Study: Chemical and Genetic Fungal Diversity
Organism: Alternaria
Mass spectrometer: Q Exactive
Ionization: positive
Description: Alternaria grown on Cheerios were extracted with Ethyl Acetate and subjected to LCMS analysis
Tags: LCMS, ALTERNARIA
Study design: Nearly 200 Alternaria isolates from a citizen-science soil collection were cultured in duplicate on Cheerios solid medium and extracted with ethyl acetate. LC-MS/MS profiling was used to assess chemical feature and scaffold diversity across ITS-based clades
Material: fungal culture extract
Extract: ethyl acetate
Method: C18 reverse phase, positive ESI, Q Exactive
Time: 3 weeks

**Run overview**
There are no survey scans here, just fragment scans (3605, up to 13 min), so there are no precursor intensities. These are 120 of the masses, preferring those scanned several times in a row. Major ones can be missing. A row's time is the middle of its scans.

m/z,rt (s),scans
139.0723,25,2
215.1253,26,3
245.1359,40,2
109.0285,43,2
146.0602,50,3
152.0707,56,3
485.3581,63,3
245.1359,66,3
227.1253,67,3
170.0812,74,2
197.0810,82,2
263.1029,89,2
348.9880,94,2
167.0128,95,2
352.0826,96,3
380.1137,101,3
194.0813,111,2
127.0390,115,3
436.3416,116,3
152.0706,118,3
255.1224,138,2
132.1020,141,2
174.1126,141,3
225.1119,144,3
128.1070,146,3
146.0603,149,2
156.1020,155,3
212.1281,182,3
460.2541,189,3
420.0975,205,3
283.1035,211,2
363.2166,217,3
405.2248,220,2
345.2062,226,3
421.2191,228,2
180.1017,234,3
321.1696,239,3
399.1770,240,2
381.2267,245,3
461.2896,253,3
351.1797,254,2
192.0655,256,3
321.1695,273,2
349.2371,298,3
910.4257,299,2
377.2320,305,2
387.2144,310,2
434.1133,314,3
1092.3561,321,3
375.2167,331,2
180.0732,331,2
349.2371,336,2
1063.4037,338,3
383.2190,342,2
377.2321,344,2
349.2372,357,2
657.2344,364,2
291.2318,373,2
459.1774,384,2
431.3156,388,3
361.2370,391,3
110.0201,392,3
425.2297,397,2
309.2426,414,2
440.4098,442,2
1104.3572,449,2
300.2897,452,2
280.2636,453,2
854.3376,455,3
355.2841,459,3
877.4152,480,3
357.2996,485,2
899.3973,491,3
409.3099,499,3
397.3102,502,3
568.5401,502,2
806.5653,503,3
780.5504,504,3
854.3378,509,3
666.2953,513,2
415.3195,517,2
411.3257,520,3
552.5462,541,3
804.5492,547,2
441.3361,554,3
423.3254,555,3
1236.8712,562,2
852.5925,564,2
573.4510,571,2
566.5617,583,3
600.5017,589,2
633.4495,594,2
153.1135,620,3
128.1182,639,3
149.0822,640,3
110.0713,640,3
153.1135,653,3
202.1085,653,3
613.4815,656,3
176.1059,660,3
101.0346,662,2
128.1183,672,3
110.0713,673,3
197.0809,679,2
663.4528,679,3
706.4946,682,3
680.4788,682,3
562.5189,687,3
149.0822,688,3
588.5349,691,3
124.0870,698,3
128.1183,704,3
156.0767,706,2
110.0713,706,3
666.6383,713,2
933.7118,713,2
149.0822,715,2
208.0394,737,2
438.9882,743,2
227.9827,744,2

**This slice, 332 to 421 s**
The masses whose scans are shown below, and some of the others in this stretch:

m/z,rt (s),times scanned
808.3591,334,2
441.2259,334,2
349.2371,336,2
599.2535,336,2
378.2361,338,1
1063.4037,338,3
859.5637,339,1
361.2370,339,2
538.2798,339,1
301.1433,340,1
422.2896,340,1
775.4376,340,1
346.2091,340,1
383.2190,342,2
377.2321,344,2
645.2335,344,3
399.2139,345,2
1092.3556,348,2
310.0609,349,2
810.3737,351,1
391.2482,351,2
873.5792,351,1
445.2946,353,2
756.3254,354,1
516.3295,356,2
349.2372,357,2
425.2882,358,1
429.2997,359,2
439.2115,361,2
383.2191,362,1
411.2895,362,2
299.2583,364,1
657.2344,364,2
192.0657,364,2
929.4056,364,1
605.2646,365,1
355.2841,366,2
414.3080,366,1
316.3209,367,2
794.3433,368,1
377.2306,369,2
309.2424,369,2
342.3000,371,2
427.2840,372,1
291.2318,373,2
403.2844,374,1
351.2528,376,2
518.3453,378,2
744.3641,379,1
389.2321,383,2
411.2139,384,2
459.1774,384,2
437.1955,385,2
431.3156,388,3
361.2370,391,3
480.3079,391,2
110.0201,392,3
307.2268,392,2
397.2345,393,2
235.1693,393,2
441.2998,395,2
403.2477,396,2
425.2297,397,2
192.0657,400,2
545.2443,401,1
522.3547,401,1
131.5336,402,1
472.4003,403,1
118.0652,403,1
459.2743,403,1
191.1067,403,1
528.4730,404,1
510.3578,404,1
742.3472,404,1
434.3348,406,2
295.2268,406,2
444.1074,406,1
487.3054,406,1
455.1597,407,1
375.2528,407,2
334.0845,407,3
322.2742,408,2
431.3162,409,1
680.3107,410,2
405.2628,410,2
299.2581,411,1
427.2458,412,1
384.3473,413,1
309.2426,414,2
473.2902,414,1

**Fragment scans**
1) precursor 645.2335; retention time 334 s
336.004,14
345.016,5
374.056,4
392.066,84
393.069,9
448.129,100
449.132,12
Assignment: Tentative composition C33H39O13+. What was isolated is the M+2 isotope of that ion.

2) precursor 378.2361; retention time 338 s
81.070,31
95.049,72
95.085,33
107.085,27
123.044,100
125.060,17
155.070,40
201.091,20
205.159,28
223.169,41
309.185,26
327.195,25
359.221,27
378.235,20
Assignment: By mass alone: 155.070 C8H11O3+, 125.060 C7H9O2+, 123.044 C7H7O2+, 107.085 C8H11+, 95.085 C7H11+, 95.049 C6H7O+, 81.070 C6H9+. Formula candidates: C18H33N3NaO4+, score 0.11.

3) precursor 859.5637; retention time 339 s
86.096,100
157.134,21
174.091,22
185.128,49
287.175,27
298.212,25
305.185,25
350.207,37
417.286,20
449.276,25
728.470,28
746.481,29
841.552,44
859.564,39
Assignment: Neutral losses: H2O to 841.552. By mass alone: 157.134 C8H17N2O+, 86.096 C5H12N+. Commonly read as 86.096 (leucine or isoleucine immonium), though other structures fit.

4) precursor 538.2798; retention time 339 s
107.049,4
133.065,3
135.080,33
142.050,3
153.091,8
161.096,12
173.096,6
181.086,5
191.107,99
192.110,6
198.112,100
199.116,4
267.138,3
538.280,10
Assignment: Formula candidates: C31H40NO7+, score 0.88. If C31H40NO7+: fragment formulas: 198.112 C10H16NO3+, 191.107 C12H15O2+, 181.086 C10H13O3+, 173.096 C12H13O+, 161.096 C11H13O+, 153.091 C9H13O2+, 135.080 C9H11O+, 107.049 C7H7O+.

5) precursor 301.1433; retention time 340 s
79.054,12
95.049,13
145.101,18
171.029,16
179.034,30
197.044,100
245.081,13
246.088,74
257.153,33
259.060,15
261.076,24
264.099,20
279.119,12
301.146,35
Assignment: Tentative composition C18H21O4+.
Peak formulas, by exact mass:
- 79.054 C6H7+
- 95.049 C6H7O+
- 145.101 C11H13+ loss of C7H8O4
- 179.034 C9H7O4+ loss of C9H14
- 245.081 C14H13O4+ loss of C4H8
- 246.088 C14H14O4+•
- 257.153 C17H21O2+ loss of CO2
- 301.146 precursor

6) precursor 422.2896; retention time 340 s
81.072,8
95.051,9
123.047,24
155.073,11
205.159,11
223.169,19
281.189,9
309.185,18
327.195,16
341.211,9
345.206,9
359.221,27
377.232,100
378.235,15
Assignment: Ion C24H40NO5+, likely [M+NH4]+ of C24H36O5; structure open.
Peak formulas, by exact mass:
- 155.073 C11H9N+•
- 205.159 C14H21O+
- 223.169 C14H23O2+ loss of C10H17NO3
- 309.185 C21H25O2+
- 327.195 C21H27O3+
- 341.211 C22H29O3+
- 345.206 C21H29O4+
- 359.221 C22H31O4+
- 377.232 C22H33O5+ loss of C2H7N

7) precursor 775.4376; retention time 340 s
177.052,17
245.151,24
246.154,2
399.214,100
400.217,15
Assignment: Ion C44H64NaO10+, likely [2M+Na]+ of C22H32O5; structure open. Likely class: Prenol lipids. Another ion of the same compound would help confirm this.
Peak formulas, by exact mass:
- 177.052 C8H10NaO3+
- 245.151 C14H22NaO2+
- 399.214 C22H32NaO5+

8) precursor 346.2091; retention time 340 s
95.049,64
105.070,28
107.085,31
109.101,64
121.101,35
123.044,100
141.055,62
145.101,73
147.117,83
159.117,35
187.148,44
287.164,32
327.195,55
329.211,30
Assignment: Tentative composition C21H29O4+. What was isolated is the M+1 isotope of that ion.

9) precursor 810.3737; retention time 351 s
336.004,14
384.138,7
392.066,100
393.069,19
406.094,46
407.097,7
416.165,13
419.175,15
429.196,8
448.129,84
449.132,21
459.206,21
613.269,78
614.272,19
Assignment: Tentative composition C36H60NO19+. This scan alone may not settle the call.
Peak formulas, by exact mass:
- 384.138 C28H18NO+
- 392.066 C10H18NO15+
- 416.165 C29H22NO2+
- 419.175 C15H31O13+
- 429.196 C17H33O12+
- 448.129 C14H26NO15+
- 459.206 C18H35O13+
- 613.269 C26H45O16+ loss of C10H15NO3

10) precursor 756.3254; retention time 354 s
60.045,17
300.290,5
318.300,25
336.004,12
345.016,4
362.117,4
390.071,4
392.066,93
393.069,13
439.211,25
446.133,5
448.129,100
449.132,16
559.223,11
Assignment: By mass alone: 60.045 C2H6NO+. Formula candidates: C43H47N3NaO8+, score 0.10.

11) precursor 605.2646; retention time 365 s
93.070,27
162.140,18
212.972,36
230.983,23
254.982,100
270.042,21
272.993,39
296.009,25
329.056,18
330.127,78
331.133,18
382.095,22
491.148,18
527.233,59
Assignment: By mass alone: 93.070 C7H9+.

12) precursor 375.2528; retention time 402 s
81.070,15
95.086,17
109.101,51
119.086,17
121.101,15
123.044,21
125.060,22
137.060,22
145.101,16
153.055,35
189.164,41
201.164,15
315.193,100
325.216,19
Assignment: Ion C23H35O4+, likely [M+H]+ of C23H34O4; structure open. Likely class: Prenol lipids.
Peak formulas, by exact mass:
- 81.070 C6H9+
- 95.086 C7H11+
- 109.101 C8H13+
- 119.086 C9H11+
- 123.044 C7H7O2+
- 125.060 C7H9O2+
- 137.060 C8H9O2+
- 145.101 C11H13+
- 153.055 C8H9O3+
- 189.164 C14H21+ loss of C9H14O4
- 201.164 C15H21+ loss of C8H14O4
- 325.216 C22H29O2+

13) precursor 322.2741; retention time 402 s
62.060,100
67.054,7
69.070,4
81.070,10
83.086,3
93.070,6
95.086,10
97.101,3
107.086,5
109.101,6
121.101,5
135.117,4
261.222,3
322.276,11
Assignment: Tentatively the lipid NAE 18:3 (C20H35NO2, [M+H]+).
Peak formulas, by exact mass:
- 62.060 C2H8NO+
- 67.054 C5H7+
- 81.070 C6H9+
- 93.070 C7H9+
- 95.086 C7H11+
- 107.086 C8H11+
- 109.101 C8H13+
- 322.276 precursor

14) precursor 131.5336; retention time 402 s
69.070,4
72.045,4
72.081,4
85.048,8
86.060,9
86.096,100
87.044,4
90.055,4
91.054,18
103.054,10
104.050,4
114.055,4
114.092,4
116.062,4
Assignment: Unknown.

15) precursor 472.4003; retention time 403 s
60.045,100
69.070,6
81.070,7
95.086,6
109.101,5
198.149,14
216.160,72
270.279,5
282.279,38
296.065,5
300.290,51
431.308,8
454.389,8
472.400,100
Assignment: Tentatively the lipid Cer 27:1;O4 (C27H53NO5, [M+H]+).
Peak formulas, by exact mass:
- 60.045 C2H6NO+
- 69.070 C5H9+
- 81.070 C6H9+
- 95.086 C7H11+
- 109.101 C8H13+
- 198.149 C11H20NO2+
- 216.160 C11H22NO3+
- 270.279 C17H36NO+
- 282.279 C18H36NO+ loss of C9H18O4
- 300.290 C18H38NO2+ loss of C9H16O3
- 454.389 C27H52NO4+ loss of H2O
- 472.400 precursor

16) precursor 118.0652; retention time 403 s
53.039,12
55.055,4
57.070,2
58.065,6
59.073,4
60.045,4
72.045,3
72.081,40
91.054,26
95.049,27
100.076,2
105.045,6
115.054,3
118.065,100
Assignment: Tentative composition C8H8N+.

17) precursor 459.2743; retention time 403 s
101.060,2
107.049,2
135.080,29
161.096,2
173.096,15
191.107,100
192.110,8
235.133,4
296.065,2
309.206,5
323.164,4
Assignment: [M+H]+ of C27H38O6, probably CCCCOCCOCC(O)COc1ccc(C(C)(C)c2ccc(OCC3CO3)cc2)cc1. Likely class: Benzene and substituted derivatives.
Peak formulas, by exact mass:
- 135.080 C9H11O+
- 173.096 C12H13O+
- 191.107 C12H15O2+ (*C(C)(C)c1ccc(OCC2CO2)cc1)
- 309.206 C18H29O4+ (*C(C)(C)c1ccc(OCC(O)COCCOCCCC)cc1)
Candidates for C27H38O6 [M+H]+, with the chance of each:
- CCCCOCCOCC(O)COc1ccc(C(C)(C)c2ccc(OCC3CO3)cc2)cc1 71%
- not listed 29%

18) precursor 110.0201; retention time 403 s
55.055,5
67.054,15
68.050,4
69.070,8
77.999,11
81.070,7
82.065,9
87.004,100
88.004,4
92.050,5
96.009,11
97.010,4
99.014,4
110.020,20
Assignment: Unassigned.

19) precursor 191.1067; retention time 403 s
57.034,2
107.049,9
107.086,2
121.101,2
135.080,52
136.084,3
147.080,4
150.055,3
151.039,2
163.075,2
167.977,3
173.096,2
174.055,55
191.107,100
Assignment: Composition C12H15O2+; not identified further.
Peak formulas, by exact mass:
- 107.049 C7H7O+ loss of C5H8O
- 135.080 C9H11O+ loss of C3H4O
- 147.080 C10H11O+ loss of C2H4O
- 191.107 precursor

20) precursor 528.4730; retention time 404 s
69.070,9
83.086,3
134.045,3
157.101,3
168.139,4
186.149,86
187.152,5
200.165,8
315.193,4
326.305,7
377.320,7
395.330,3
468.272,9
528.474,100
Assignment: Tentative composition C30H62N3O4+.
Peak formulas, by exact mass:
- 69.070 C5H9+
- 134.045 C4H8NO4+
- 168.139 C10H18NO+
- 186.149 C10H20NO2+
- 200.165 C11H22NO2+
- 326.305 C20H40NO2+
- 528.474 precursor

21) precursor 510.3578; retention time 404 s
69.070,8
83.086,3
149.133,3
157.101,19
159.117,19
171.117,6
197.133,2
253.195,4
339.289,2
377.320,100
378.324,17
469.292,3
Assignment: Comes out with scan 15, and together they fit one molecule, C27H53NO5, as [M+H]+ there and [M+K]+ here. From this scan alone: Tentative composition C32H48NO4+.
Peak formulas, by exact mass:
- 69.070 C5H9+
- 157.101 C12H13+
- 159.117 C12H15+
- 171.117 C13H15+
- 377.320 C28H41+ loss of C4H7NO4

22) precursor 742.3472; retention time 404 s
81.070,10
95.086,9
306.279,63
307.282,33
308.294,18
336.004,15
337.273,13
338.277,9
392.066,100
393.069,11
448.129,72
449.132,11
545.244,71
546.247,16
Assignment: By mass alone: 95.086 C7H11+, 81.070 C6H9+.

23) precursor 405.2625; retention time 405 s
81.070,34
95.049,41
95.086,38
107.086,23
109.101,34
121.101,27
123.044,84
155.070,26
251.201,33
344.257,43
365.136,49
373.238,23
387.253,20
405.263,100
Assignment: Ion C24H37O5+, likely [M+H]+ of C24H36O5; structure open. Likely class: Prenol lipids.
Peak formulas, by exact mass:
- 81.070 C6H9+
- 95.049 C6H7O+
- 95.086 C7H11+
- 107.086 C8H11+
- 109.101 C8H13+
- 123.044 C7H7O2+
- 155.070 C8H11O3+
- 251.201 C16H27O2+ loss of C8H10O3
- 373.238 C23H33O4+ loss of CH4O
- 387.253 C24H35O4+ loss of H2O
- 405.263 precursor

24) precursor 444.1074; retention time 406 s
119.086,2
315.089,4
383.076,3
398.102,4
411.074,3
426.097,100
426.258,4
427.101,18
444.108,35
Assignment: Ion C25H18NO7+, likely [M+H]+ of C25H17NO7; structure open.
Peak formulas, by exact mass:
- 398.102 C24H16NO5+ loss of CH2O2
- 426.097 C25H16NO6+ loss of H2O
- 444.108 precursor
Candidates for C25H17NO7 [M+H]+, with the chance of each:
- COc1ccc2c3c(n(-c4ccc(O)c(C(=O)O)c4)c(=O)c2c1OC)-c1ccccc1C3=O 35%
- not listed 65%

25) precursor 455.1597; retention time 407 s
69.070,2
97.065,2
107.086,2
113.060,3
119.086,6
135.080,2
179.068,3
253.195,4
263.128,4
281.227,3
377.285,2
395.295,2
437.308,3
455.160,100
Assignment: Ion C24H29ClNaO5+, likely [M+Na]+ of C24H29ClO5; structure open. This scan alone may not settle the call.
Peak formulas, by exact mass:
- 69.070 C5H9+
- 97.065 C6H9O+
- 107.086 C8H11+
- 113.060 C6H9O2+
- 119.086 C9H11+
- 135.080 C9H11O+
- 179.068 C8H12NaO3+
- 253.195 C19H25+
- 263.128 C15H19O4+ loss of C9H10ClNaO
- 281.227 C21H29+ loss of C3ClNaO5
- 455.160 precursor

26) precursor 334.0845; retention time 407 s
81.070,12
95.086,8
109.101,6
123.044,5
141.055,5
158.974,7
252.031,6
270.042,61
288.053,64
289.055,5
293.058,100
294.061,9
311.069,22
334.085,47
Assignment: By mass alone: 141.055 C7H9O3+, 123.044 C7H7O2+, 109.101 C8H13+, 95.086 C7H11+, 81.070 C6H9+.

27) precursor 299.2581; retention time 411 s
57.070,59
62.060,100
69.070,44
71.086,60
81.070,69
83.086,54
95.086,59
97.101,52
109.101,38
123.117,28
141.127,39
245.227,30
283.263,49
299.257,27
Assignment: Composition C18H35O3+; not identified further. Likely class: Fatty Acyls.
Peak formulas, by exact mass:
- 57.070 C4H9+
- 69.070 C5H9+
- 71.086 C5H11+
- 81.070 C6H9+
- 83.086 C6H11+
- 95.086 C7H11+
- 97.101 C7H13+
- 109.101 C8H13+ loss of C10H22O3
- 123.117 C9H15+ loss of C9H20O3
- 141.127 C9H17O+ loss of C9H18O2
- 245.227 C18H29+ loss of 3 H2O
- 299.257 precursor
Candidates for C18H34O3 [M+H]+, with the chance of each:
- 10-Oxooctadecanoic acid, CCCCCCCCC(=O)CCCCCCCCC(=O)O 12%
- FA 18:1+1O, CCCCCCCCC1OC1CCCCCCCC(=O)O 7%
- not listed 81%

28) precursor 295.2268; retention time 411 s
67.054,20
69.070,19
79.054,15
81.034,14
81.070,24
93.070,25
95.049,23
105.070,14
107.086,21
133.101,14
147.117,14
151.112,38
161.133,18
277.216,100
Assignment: Tentatively the lipid FA 18:3;O (C18H30O3, [M+H]+).
Peak formulas, by exact mass:
- 67.054 C5H7+
- 69.070 C5H9+
- 79.054 C6H7+
- 81.034 C5H5O+
- 81.070 C6H9+
- 93.070 C7H9+
- 95.049 C6H7O+
- 105.070 C8H9+ loss of C10H22O3
- 107.086 C8H11+ loss of C10H20O3
- 133.101 C10H13+ loss of C8H18O3
- 147.117 C11H15+ loss of C7H16O3
- 151.112 C10H15O+ loss of C8H16O2
- 161.133 C12H17+ loss of C6H14O3
- 277.216 C18H29O2+ loss of H2O

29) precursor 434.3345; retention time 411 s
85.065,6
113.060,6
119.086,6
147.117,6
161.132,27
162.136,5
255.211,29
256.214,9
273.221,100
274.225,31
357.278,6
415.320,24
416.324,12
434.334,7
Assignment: By mass alone: 161.132 C12H17+, 147.117 C11H15+, 119.086 C9H11+, 113.060 C6H9O2+, 85.065 C5H9O+.

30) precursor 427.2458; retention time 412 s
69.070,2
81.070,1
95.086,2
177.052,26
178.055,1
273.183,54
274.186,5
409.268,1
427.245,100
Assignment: Appears at about the same time as scan 23, and together they fit one molecule, C24H36O5, as [M+H]+ there and [M+Na]+ here. So this ion is probably C24H36NaO5+.
Peak formulas, by exact mass:
- 177.052 C8H10NaO3+
- 273.183 C16H26NaO2+ loss of C8H10O3
- 427.245 precursor

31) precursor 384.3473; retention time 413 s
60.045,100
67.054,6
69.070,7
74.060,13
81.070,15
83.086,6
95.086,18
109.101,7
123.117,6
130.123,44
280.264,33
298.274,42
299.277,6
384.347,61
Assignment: Tentatively the lipid Cer 23:1;O2 (C23H45NO3, [M+H]+).
Peak formulas, by exact mass:
- 60.045 C2H6NO+
- 67.054 C5H7+
- 69.070 C5H9+
- 74.060 C3H8NO+
- 81.070 C6H9+
- 83.086 C6H11+
- 95.086 C7H11+
- 109.101 C8H13+
- 123.117 C9H15+
- 130.123 C7H16NO+
- 280.264 C18H34NO+ loss of C5H12O2
- 298.274 C18H36NO2+ loss of C5H10O
- 384.347 precursor

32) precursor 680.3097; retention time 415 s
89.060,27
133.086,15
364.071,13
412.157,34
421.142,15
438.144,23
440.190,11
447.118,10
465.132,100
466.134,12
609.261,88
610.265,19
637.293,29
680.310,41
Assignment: By mass alone: 133.086 C6H13O3+, 89.060 C4H9O2+. Commonly read as 133.086 (polyethylene glycol unit), 89.060 (polyethylene glycol unit), though other structures fit.

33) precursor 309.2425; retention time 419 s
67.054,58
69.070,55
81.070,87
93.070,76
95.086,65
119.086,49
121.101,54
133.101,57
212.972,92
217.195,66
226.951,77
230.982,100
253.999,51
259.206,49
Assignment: Composition C19H33O3+; not identified further.
Peak formulas, by exact mass:
- 67.054 C5H7+
- 69.070 C5H9+
- 81.070 C6H9+
- 93.070 C7H9+
- 95.086 C7H11+
- 119.086 C9H11+ loss of C10H22O3
- 133.101 C10H13+ loss of C9H20O3
- 217.195 C16H25+ loss of C3H8O3
- 259.206 C18H27O+

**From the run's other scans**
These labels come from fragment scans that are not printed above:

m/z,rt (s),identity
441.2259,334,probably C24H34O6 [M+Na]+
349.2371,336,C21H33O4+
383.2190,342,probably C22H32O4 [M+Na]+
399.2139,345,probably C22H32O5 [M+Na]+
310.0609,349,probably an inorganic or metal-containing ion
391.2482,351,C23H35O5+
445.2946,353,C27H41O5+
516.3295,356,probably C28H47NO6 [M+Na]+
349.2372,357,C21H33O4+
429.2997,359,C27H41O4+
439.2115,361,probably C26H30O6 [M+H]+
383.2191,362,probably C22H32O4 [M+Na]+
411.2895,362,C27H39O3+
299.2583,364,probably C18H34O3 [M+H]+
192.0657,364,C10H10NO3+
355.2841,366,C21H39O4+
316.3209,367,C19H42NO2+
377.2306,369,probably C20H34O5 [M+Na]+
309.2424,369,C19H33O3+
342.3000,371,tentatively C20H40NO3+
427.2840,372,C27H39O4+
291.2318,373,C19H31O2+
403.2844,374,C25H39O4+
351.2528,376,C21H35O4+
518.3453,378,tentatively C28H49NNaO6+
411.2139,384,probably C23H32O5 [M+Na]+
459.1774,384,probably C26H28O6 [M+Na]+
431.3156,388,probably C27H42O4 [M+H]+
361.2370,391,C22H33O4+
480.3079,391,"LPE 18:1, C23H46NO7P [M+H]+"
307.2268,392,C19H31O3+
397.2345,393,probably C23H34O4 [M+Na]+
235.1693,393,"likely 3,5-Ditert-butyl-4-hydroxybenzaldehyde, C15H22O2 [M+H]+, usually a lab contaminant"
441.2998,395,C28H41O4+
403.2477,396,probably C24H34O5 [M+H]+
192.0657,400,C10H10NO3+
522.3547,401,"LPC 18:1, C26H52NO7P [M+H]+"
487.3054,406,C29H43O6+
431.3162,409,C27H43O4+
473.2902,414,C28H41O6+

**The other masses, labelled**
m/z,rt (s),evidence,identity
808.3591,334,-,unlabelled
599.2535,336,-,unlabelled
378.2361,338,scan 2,unlabelled
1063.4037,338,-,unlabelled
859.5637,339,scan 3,unlabelled
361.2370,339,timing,probably [M+H]+ of the molecule that gives 383.2190 (C22H32O4)
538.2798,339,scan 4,unlabelled
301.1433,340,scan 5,tentatively C18H21O4+
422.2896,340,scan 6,probably C24H36O5 [M+NH4]+
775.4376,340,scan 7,probably C22H32O5 [2M+Na]+
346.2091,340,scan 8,perhaps an isotope peak of C21H29O4+
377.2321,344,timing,probably [M+H]+ of the molecule that gives 399.2139 (C22H32O5)
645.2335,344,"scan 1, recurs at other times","perhaps an isotope peak of C33H39O13+ (perhaps background, or a peak's tail)"
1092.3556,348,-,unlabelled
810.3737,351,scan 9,tentatively C36H60NO19+
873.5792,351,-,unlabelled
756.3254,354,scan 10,unlabelled
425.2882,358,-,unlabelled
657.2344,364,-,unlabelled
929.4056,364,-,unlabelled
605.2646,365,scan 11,unlabelled
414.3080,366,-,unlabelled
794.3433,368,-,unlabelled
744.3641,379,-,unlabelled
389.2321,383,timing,probably [M+H]+ of the molecule that gives 411.2139 (C23H32O5)
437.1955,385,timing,probably [M+H]+ of the molecule that gives 459.1774 (C26H28O6)
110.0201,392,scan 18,unlabelled
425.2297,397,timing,probably [M+Na]+ of the molecule that gives 403.2477 (C24H34O5)
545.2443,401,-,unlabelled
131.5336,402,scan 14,unlabelled
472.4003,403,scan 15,"tentatively Cer 27:1;O4, C27H53NO5 [M+H]+"
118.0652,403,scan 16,tentatively C8H8N+
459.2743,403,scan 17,"likely CCCCOCCOCC(O)COc1ccc(C(C)(C)c2ccc(OCC3CO3)cc2)cc1, C27H38O6 [M+H]+, usually a lab contaminant"
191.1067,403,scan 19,C12H15O2+
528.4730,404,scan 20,tentatively C30H62N3O4+
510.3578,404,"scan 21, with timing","tentatively C32H48NO4+, though it may just be [M+K]+ of the molecule that gives 472.4003 (tentatively Cer 27:1;O4)"
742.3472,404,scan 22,unlabelled
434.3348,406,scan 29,unlabelled
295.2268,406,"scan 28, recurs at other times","tentatively FA 18:3;O, C18H30O3 [M+H]+ (perhaps background, or a peak's tail)"
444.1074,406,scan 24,probably C25H17NO7 [M+H]+
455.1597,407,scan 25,probably C24H29ClO5 [M+Na]+
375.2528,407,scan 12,probably C23H34O4 [M+H]+
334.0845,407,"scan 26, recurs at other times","unlabelled (perhaps background, or a peak's tail)"
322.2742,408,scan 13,"tentatively NAE 18:3, C20H35NO2 [M+H]+"
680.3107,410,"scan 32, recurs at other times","unlabelled (perhaps background, or a peak's tail)"
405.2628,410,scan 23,probably C24H36O5 [M+H]+
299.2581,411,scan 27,C18H35O3+
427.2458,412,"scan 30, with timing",probably [M+Na]+ of the molecule that gives 405.2628 (C24H36O5)
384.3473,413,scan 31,"tentatively Cer 23:1;O2, C23H45NO3 [M+H]+"
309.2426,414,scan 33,C19H33O3+

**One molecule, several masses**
- At 342 s, 2 masses probably come from one molecule, C22H32O4: 383.2190 [M+Na]+ and 361.2370 [M+H]+.
- At 345 s, 2 masses probably come from one molecule, C22H32O5: 399.2139 [M+Na]+ and 377.2321 [M+H]+.
- At 384 s, 2 masses probably come from one molecule, C23H32O5: 411.2139 [M+Na]+ and 389.2321 [M+H]+.
- At 384 s, 2 masses probably come from one molecule, C26H28O6: 459.1774 [M+Na]+ and 437.1955 [M+H]+.
- At 396 s, 2 masses probably come from one molecule, C24H34O5: 403.2477 [M+H]+ and 425.2297 [M+Na]+.
- At 410 s, 2 masses probably come from one molecule, C24H36O5: 405.2628 [M+H]+ and 427.2458 [M+Na]+.